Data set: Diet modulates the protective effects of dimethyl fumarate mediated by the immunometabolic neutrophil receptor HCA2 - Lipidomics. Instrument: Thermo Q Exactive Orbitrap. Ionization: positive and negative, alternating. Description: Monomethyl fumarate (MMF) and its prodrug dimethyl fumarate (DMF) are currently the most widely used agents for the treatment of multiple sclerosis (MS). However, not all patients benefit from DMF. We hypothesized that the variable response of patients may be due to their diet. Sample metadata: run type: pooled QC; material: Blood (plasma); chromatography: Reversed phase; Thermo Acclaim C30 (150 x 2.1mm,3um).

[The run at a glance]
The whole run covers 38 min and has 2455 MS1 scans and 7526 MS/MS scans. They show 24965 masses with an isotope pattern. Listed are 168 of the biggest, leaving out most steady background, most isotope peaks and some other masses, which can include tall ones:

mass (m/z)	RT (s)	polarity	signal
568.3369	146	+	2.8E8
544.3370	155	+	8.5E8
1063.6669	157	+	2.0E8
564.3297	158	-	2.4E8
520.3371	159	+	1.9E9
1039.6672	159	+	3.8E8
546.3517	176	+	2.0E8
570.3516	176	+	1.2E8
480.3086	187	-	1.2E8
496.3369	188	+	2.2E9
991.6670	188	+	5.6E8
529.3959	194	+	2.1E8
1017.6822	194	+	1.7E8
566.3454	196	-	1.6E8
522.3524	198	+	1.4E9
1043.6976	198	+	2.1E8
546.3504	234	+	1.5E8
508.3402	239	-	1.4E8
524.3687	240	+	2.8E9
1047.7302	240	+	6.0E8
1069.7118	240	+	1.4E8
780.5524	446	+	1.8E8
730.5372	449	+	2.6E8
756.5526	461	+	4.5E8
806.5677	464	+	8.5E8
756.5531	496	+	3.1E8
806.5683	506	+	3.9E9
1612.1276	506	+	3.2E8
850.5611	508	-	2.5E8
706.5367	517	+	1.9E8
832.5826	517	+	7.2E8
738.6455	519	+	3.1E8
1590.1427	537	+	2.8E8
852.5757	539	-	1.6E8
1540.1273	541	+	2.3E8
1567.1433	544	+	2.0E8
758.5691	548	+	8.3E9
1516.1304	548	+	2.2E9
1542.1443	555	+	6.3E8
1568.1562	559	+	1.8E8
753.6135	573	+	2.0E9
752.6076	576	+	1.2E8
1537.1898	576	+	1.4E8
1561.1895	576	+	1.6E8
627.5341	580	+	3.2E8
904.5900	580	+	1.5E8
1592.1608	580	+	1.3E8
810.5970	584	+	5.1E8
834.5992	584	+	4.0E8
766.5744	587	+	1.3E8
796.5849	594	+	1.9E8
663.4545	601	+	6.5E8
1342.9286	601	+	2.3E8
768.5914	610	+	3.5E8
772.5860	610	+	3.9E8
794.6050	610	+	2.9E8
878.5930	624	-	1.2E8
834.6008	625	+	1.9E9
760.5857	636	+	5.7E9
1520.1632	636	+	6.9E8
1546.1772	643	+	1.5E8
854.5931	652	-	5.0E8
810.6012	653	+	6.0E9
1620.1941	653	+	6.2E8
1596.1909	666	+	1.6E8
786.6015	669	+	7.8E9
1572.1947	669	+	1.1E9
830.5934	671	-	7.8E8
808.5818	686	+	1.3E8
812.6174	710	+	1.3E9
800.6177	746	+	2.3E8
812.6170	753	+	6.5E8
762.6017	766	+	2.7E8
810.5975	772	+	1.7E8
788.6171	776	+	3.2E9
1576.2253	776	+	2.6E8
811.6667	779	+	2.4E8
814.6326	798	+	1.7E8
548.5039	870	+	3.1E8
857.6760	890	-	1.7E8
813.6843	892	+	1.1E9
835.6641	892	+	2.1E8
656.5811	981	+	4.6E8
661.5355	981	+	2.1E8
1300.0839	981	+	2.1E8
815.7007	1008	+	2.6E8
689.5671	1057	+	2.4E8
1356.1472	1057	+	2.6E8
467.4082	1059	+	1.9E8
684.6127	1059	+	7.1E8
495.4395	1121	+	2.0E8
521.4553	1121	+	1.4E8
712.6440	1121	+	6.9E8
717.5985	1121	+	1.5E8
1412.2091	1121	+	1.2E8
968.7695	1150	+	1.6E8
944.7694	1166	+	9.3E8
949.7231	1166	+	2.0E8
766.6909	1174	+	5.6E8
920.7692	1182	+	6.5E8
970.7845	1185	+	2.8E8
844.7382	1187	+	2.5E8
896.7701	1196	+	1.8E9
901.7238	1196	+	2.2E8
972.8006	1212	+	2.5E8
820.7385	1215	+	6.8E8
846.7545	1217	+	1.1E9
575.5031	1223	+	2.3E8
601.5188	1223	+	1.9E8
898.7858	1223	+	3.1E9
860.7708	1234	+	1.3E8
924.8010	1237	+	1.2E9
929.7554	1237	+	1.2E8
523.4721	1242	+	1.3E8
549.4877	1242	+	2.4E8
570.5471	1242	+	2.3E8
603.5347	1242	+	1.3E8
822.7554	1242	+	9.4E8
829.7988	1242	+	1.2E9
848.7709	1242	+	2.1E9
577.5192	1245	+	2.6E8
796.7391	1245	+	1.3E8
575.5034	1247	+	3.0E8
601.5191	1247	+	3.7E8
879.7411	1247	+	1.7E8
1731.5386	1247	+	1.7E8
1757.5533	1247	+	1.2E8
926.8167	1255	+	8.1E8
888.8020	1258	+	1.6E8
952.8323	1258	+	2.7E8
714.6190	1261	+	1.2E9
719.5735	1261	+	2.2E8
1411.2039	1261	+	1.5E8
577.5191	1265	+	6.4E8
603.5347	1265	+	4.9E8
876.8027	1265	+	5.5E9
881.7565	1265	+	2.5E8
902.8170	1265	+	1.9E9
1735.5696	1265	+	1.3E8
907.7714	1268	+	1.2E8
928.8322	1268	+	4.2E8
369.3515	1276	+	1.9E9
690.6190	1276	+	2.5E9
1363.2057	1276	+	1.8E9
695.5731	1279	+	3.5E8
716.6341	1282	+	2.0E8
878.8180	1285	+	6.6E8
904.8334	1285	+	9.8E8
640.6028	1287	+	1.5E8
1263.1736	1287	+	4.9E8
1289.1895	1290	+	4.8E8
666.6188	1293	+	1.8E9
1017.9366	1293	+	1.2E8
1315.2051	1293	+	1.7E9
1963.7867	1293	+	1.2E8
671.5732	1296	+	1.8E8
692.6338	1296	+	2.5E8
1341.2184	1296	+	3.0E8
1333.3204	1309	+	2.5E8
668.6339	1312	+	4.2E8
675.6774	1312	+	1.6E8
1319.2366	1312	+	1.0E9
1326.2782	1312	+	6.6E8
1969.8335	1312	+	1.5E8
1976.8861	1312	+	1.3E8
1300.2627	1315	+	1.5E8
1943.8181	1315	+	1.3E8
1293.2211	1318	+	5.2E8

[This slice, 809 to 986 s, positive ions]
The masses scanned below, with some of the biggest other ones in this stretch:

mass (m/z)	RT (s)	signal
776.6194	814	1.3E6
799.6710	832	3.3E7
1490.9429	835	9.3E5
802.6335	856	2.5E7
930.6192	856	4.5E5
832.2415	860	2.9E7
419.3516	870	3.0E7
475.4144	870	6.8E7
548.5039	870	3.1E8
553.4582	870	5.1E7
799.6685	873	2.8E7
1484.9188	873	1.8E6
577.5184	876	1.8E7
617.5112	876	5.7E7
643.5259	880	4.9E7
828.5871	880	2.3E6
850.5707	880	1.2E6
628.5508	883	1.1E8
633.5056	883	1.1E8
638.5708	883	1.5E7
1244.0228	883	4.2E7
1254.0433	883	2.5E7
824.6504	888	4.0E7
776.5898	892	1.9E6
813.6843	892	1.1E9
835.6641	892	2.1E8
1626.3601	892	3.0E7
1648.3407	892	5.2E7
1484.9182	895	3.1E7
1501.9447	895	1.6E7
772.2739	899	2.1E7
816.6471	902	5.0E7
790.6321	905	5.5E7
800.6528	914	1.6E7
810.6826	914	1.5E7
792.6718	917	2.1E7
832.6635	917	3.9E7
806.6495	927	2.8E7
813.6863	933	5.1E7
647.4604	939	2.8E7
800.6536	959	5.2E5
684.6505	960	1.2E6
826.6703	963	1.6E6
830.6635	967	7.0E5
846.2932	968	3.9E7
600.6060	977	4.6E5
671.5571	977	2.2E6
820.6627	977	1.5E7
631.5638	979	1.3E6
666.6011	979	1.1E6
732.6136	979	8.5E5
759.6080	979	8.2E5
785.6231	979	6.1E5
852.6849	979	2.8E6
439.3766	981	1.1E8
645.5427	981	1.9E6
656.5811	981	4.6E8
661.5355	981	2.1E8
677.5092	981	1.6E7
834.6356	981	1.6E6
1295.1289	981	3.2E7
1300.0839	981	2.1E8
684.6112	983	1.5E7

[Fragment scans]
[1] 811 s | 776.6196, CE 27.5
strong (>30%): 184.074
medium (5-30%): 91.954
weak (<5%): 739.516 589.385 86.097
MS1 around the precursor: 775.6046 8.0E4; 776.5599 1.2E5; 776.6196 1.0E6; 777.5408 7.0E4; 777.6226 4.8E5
Lipid: PC 35:0 (C43H86NO8P, [M+H]+). Sum composition; the individual chains are not resolved.
Peak formulas, by exact mass: 86.097 C5H12N+; 184.074 C5H15NO4P+

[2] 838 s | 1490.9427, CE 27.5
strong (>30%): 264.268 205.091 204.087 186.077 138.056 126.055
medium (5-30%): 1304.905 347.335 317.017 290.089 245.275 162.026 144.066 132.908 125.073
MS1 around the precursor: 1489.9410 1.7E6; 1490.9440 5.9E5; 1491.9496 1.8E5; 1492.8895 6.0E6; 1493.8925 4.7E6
Low-mass fragments fit 144.066 C6H10NO3+, 138.056 C7H8NO2+.

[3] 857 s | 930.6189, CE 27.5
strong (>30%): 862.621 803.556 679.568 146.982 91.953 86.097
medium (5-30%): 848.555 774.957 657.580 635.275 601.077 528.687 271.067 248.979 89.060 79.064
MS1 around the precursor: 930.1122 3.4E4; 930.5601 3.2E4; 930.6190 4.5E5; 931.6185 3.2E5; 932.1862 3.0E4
Low-mass fragments fit 89.060 C4H9O2+, 86.097 C5H12N+. Commonly read as 89.060 (polyethylene glycol unit), 86.097 (leucine or isoleucine immonium), though other structures fit.

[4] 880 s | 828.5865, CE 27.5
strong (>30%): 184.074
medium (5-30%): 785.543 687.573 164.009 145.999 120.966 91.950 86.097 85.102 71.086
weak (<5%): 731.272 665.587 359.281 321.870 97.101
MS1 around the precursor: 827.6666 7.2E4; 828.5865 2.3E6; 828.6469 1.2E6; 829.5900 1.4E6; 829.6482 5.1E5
Tentative composition C44H88KNO8P+. This ion alone may not settle the call.
Peak formulas, by exact mass: 71.086 C5H11+; 85.102 C6H13+; 86.097 C5H12N+; 687.573 C42H80KO4+

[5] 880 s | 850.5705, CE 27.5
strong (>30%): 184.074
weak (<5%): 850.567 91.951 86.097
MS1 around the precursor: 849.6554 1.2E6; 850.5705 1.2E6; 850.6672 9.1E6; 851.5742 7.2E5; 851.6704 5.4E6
Likely the lipid PC 38:3 (C46H86NO8P, [M+K]+). This ion alone may not settle the call. The spectrum may be mixed.
Peak formulas, by exact mass: 86.097 C5H12N+; 850.567 C46H86KNO8P+ precursor

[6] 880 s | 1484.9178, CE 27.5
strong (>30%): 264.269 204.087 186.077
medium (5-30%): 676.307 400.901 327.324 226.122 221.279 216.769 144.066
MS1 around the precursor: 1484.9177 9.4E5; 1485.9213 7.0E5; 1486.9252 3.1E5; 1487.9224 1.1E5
[M+H]+ of C73H133N3O27; a weak lead is CCCCCCCCCCCCCC=CC(O)C(COC1OC(CO)C(OC2OC(CO)C(OC3OC(CO)C(O)C(O)C3NC(C)=O)C(OC3(C(=O)O)CC(O)C(NC(=O)CO)C(C(O)C(O)CO)O3)C2O)C(O)C1O)NC(=O)CCCCCCCCCCCCCCCCCCCCCCC or something close to it. A better scan would help confirm this.
Peak formulas, by exact mass: 144.066 C6H10NO3+; 186.077 C8H12NO4+; 204.087 C8H14NO5+; 226.122 C12H18O4+•; 264.269 C18H34N+

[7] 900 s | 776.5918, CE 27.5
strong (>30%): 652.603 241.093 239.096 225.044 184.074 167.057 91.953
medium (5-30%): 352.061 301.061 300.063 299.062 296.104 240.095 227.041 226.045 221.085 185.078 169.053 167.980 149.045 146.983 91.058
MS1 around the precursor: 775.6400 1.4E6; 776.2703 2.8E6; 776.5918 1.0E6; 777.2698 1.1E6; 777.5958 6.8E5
Tentative composition C44H84NNaO6P+. This ion alone may not settle the call. The spectrum may be mixed.
Peak formulas, by exact mass: 146.983 C2H5NaO4P+; 169.053 C11H7NO+•; 652.603 C42H79NNaO2+

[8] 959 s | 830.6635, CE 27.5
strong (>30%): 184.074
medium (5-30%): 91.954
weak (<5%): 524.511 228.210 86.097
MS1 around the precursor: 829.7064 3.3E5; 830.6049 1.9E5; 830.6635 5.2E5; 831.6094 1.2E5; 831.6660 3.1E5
Lipid: PC 39:1 (C47H92NO8P, [M+H]+). Sum composition; the individual chains are not resolved.
Peak formulas, by exact mass: 184.074 C5H15NO4P+

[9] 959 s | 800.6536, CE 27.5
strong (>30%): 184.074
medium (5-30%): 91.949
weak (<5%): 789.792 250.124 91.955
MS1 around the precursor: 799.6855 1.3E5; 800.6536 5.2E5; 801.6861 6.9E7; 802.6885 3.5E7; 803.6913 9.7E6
Level 3: PC O-38:2 | C46H90NO7P | [M+H]+. Sum composition; the individual chains are not resolved.
Peak formulas, by exact mass: 184.074 C5H15NO4P+

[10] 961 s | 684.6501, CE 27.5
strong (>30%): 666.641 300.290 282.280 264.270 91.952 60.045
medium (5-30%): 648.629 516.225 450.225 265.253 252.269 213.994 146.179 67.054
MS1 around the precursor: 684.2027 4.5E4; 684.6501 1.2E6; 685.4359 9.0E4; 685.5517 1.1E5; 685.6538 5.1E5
Ion C42H86NO5+, likely [M+H]+ of C42H85NO5; structure open.
Peak formulas, by exact mass: 60.045 C2H6NO+; 67.054 C5H7+; 252.269 C17H34N+; 264.270 C18H34N+; 265.253 C18H33O+; 282.280 C18H36NO+; 300.290 C18H38NO2+; 648.629 C42H82NO3+ loss of 2 H2O; 666.641 C42H84NO4+ loss of H2O

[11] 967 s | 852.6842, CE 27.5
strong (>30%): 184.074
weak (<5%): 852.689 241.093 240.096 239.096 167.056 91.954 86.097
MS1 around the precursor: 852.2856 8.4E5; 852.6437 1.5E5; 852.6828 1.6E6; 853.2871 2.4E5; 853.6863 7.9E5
[M+H]+ of PC O-42:4, C50H94NO7P (rule-based lipid annotation). Only the total of carbons and double bonds is known.
Peak formulas, by exact mass: 86.097 C5H12N+; 184.074 C5H15NO4P+; 852.689 C50H95NO7P+ precursor

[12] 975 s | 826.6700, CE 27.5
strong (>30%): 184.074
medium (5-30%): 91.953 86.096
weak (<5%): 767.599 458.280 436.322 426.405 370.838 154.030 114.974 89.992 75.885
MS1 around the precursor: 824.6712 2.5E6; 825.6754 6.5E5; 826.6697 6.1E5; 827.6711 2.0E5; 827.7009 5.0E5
Ion C48H93NO7P+, likely [M+H]+ of C48H92NO7P; structure open. A better scan would help confirm this.
Peak formulas, by exact mass: 86.096 C5H12N+; 184.074 C5H15NO4P+; 767.599 C45H84O7P+ loss of C3H9N

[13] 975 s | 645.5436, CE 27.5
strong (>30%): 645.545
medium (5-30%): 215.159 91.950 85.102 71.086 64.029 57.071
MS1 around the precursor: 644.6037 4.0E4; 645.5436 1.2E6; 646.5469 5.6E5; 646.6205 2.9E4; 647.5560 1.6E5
Low-mass fragments fit 85.102 C6H13+, 71.086 C5H11+, 57.071 C4H9+.

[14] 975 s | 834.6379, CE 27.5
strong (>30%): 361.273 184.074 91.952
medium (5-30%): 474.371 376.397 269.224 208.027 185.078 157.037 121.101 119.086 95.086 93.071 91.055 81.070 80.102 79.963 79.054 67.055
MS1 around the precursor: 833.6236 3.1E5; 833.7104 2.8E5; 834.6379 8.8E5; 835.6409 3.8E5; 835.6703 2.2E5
Tentative composition C49H89NO7P+.
Peak formulas, by exact mass: 67.055 C5H7+; 79.054 C6H7+; 81.070 C6H9+; 91.055 C7H7+; 93.071 C7H9+; 95.086 C7H11+; 119.086 C9H11+; 121.101 C9H13+; 184.074 C5H15NO4P+; 361.273 C23H37O3+; 376.397 C26H50N+; 474.371 C26H53NO4P+

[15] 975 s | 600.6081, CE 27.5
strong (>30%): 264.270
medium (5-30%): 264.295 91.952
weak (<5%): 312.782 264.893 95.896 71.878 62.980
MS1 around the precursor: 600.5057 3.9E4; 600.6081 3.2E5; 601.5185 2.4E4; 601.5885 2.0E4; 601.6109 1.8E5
Tentatively the lipid Cer 41:1;O2 (C41H81NO3, [M+H-2H2O]+). This ion alone may not settle the call.
Peak formulas, by exact mass: 264.270 C18H34N+

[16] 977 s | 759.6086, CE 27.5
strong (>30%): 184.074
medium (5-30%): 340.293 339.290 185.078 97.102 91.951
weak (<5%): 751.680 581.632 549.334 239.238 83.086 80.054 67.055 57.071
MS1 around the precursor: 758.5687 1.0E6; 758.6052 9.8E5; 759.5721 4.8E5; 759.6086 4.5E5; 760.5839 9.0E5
Tentative composition C43H85NO7P+. The spectrum may be mixed.

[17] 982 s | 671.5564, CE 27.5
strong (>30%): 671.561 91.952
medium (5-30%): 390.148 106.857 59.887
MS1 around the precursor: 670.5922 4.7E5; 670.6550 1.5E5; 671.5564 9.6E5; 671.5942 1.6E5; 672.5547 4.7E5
Likely inorganic or metal-containing ion.

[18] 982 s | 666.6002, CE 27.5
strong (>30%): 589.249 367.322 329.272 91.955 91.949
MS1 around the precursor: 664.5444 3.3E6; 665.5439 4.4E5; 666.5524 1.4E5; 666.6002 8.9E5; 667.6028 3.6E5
Tentative composition C41H80NO5+. A better scan would help confirm this. Much of the strong signal is not assigned to this ion.

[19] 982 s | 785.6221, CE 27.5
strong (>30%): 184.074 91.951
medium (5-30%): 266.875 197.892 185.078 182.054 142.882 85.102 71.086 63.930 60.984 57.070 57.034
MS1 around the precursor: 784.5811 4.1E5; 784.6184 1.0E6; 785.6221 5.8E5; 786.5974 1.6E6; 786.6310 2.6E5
Low-mass fragments fit 85.102 C6H13+, 71.086 C5H11+, 57.070 C4H9+, 57.034 C3H5O+.

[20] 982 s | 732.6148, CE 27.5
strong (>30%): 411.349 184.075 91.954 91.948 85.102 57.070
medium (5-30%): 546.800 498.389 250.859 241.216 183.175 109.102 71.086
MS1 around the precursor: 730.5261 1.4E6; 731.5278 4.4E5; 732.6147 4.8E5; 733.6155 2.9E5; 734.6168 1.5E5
Low-mass fragments fit 109.102 C8H13+, 85.102 C6H13+, 71.086 C5H11+, 57.070 C4H9+.

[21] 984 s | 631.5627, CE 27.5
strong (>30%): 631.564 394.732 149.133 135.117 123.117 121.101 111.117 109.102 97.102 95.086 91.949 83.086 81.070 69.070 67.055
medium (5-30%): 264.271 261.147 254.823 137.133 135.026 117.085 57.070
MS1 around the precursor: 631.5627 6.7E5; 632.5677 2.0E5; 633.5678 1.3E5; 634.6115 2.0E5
Tentative composition C41H75O4+.
Peak formulas, by exact mass: 57.070 C4H9+; 67.055 C5H7+; 69.070 C5H9+; 81.070 C6H9+; 83.086 C6H11+; 95.086 C7H11+; 97.102 C7H13+; 109.102 C8H13+; 111.117 C8H15+; 121.101 C9H13+; 123.117 C9H15+; 135.117 C10H15+; 137.133 C10H17+; 149.133 C11H17+; 631.564 C41H75O4+ precursor

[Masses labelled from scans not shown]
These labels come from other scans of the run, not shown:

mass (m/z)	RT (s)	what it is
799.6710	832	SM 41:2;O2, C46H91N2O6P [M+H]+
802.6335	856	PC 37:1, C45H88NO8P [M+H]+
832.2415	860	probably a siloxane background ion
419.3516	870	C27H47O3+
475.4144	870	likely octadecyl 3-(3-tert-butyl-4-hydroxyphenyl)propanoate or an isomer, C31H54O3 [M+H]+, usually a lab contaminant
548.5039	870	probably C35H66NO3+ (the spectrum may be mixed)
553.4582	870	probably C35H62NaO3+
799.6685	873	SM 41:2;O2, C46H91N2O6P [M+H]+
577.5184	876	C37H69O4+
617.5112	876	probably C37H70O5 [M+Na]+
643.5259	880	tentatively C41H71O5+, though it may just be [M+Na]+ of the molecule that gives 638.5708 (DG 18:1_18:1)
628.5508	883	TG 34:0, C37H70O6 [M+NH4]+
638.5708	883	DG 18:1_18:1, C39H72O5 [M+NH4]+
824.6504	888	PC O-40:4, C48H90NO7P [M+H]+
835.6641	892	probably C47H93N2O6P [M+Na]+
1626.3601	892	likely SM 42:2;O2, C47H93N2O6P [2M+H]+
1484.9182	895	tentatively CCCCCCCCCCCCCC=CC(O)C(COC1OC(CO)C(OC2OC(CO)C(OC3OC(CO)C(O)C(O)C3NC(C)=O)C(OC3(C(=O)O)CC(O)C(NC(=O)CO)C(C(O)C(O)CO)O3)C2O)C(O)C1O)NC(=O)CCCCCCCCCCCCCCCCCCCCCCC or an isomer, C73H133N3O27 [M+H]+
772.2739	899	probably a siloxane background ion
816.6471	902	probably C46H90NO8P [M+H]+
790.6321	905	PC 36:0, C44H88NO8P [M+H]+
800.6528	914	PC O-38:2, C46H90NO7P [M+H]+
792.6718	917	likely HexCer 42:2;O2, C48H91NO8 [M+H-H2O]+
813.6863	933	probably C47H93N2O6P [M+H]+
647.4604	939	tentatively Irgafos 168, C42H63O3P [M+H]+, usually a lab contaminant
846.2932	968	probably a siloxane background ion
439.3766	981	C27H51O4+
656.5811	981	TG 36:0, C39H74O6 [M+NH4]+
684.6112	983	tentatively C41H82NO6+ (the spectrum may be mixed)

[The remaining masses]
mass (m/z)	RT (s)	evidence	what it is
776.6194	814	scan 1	PC 35:0, C43H86NO8P [M+H]+
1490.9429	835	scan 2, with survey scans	probably an isotope peak of 1487.9343
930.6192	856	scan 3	not assigned
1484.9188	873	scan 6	tentatively CCCCCCCCCCCCCC=CC(O)C(COC1OC(CO)C(OC2OC(CO)C(OC3OC(CO)C(O)C(O)C3NC(C)=O)C(OC3(C(=O)O)CC(O)C(NC(=O)CO)C(C(O)C(O)CO)O3)C2O)C(O)C1O)NC(=O)CCCCCCCCCCCCCCCCCCCCCCC or an isomer, C73H133N3O27 [M+H]+
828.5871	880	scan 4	tentatively C44H88KNO8P+
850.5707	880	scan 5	likely PC 38:3, C46H86NO8P [M+K]+ (the spectrum may be mixed)
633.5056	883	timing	probably [M+Na]+ of the molecule that gives 628.5508 (TG 34:0)
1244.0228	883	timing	probably [2M+Na]+ of the molecule that gives 628.5508 (TG 34:0)
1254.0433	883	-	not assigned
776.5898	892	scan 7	tentatively C44H84NNaO6P+ (the spectrum may be mixed)
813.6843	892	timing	probably [M+H]+ of the molecule that gives 1626.3601 (likely SM 42:2;O2)
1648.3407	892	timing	probably [2M+Na]+ of the molecule that gives 1626.3601 (likely SM 42:2;O2)
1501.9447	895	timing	probably [M+NH4]+ of the molecule that gives 1484.9182 (C73H133N3O27)
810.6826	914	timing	probably [M+H]+ of the molecule that gives 792.6718 (likely HexCer 42:2;O2)
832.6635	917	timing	probably [M+Na]+ of the molecule that gives 792.6718 (likely HexCer 42:2;O2)
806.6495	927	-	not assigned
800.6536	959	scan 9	PC O-38:2, C46H90NO7P [M+H]+
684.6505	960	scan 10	probably C42H85NO5 [M+H]+
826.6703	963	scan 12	probably C48H92NO7P [M+H]+
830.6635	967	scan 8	PC 39:1, C47H92NO8P [M+H]+
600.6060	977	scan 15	tentatively Cer 41:1;O2, C41H81NO3 [M+H-2H2O]+
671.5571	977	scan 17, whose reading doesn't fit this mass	not assigned
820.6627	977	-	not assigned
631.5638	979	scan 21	tentatively C41H75O4+
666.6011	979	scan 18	tentatively C41H80NO5+ (the spectrum may be mixed)
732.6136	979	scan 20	not assigned
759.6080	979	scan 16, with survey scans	probably an isotope peak of 758.6039
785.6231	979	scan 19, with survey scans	probably an isotope peak of 784.6194
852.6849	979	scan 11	PC O-42:4, C50H94NO7P [M+H]+
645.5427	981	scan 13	not assigned
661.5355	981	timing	probably [M+Na]+ of the molecule that gives 656.5811 (TG 36:0)
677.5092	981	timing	probably [M+K]+ of the molecule that gives 656.5811 (TG 36:0)
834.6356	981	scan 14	tentatively C49H89NO7P+
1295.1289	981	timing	probably [2M+NH4]+ of the molecule that gives 656.5811 (TG 36:0)
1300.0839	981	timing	probably [2M+Na]+ of the molecule that gives 656.5811 (TG 36:0)

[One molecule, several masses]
- At 883 s, 3 masses probably come from one molecule, TG 34:0 (C37H70O6): 628.5508 [M+NH4]+, 633.5056 [M+Na]+ and 1244.0228 [2M+Na]+.
- At 892 s, 3 masses probably come from one molecule, likely SM 42:2;O2 (C47H93N2O6P): 1626.3601 [2M+H]+, 813.6843 [M+H]+ and 1648.3407 [2M+Na]+.
- At 895 s, 2 masses probably come from one molecule, tentatively CCCCCCCCCCCCCC=CC(O)C(COC1OC(CO)C(OC2OC(CO)C(OC3OC(CO)C(O)C(O)C3NC(C)=O)C(OC3(C(=O)O)CC(O)C(NC(=O)CO)C(C(O)C(O)CO)O3)C2O)C(O)C1O)NC(=O)CCCCCCCCCCCCCCCCCCCCCCC or an isomer (C73H133N3O27): 1484.9182 [M+H]+ and 1501.9447 [M+NH4]+.
- At 917 s, 3 masses probably come from one molecule, likely HexCer 42:2;O2 (C48H91NO8): 792.6718 [M+H-H2O]+, 810.6826 [M+H]+ and 832.6635 [M+Na]+.
- At 981 s, 5 masses probably come from one molecule, TG 36:0 (C39H74O6): 656.5811 [M+NH4]+, 661.5355 [M+Na]+, 677.5092 [M+K]+, 1300.0839 [2M+Na]+ and 1295.1289 [2M+NH4]+.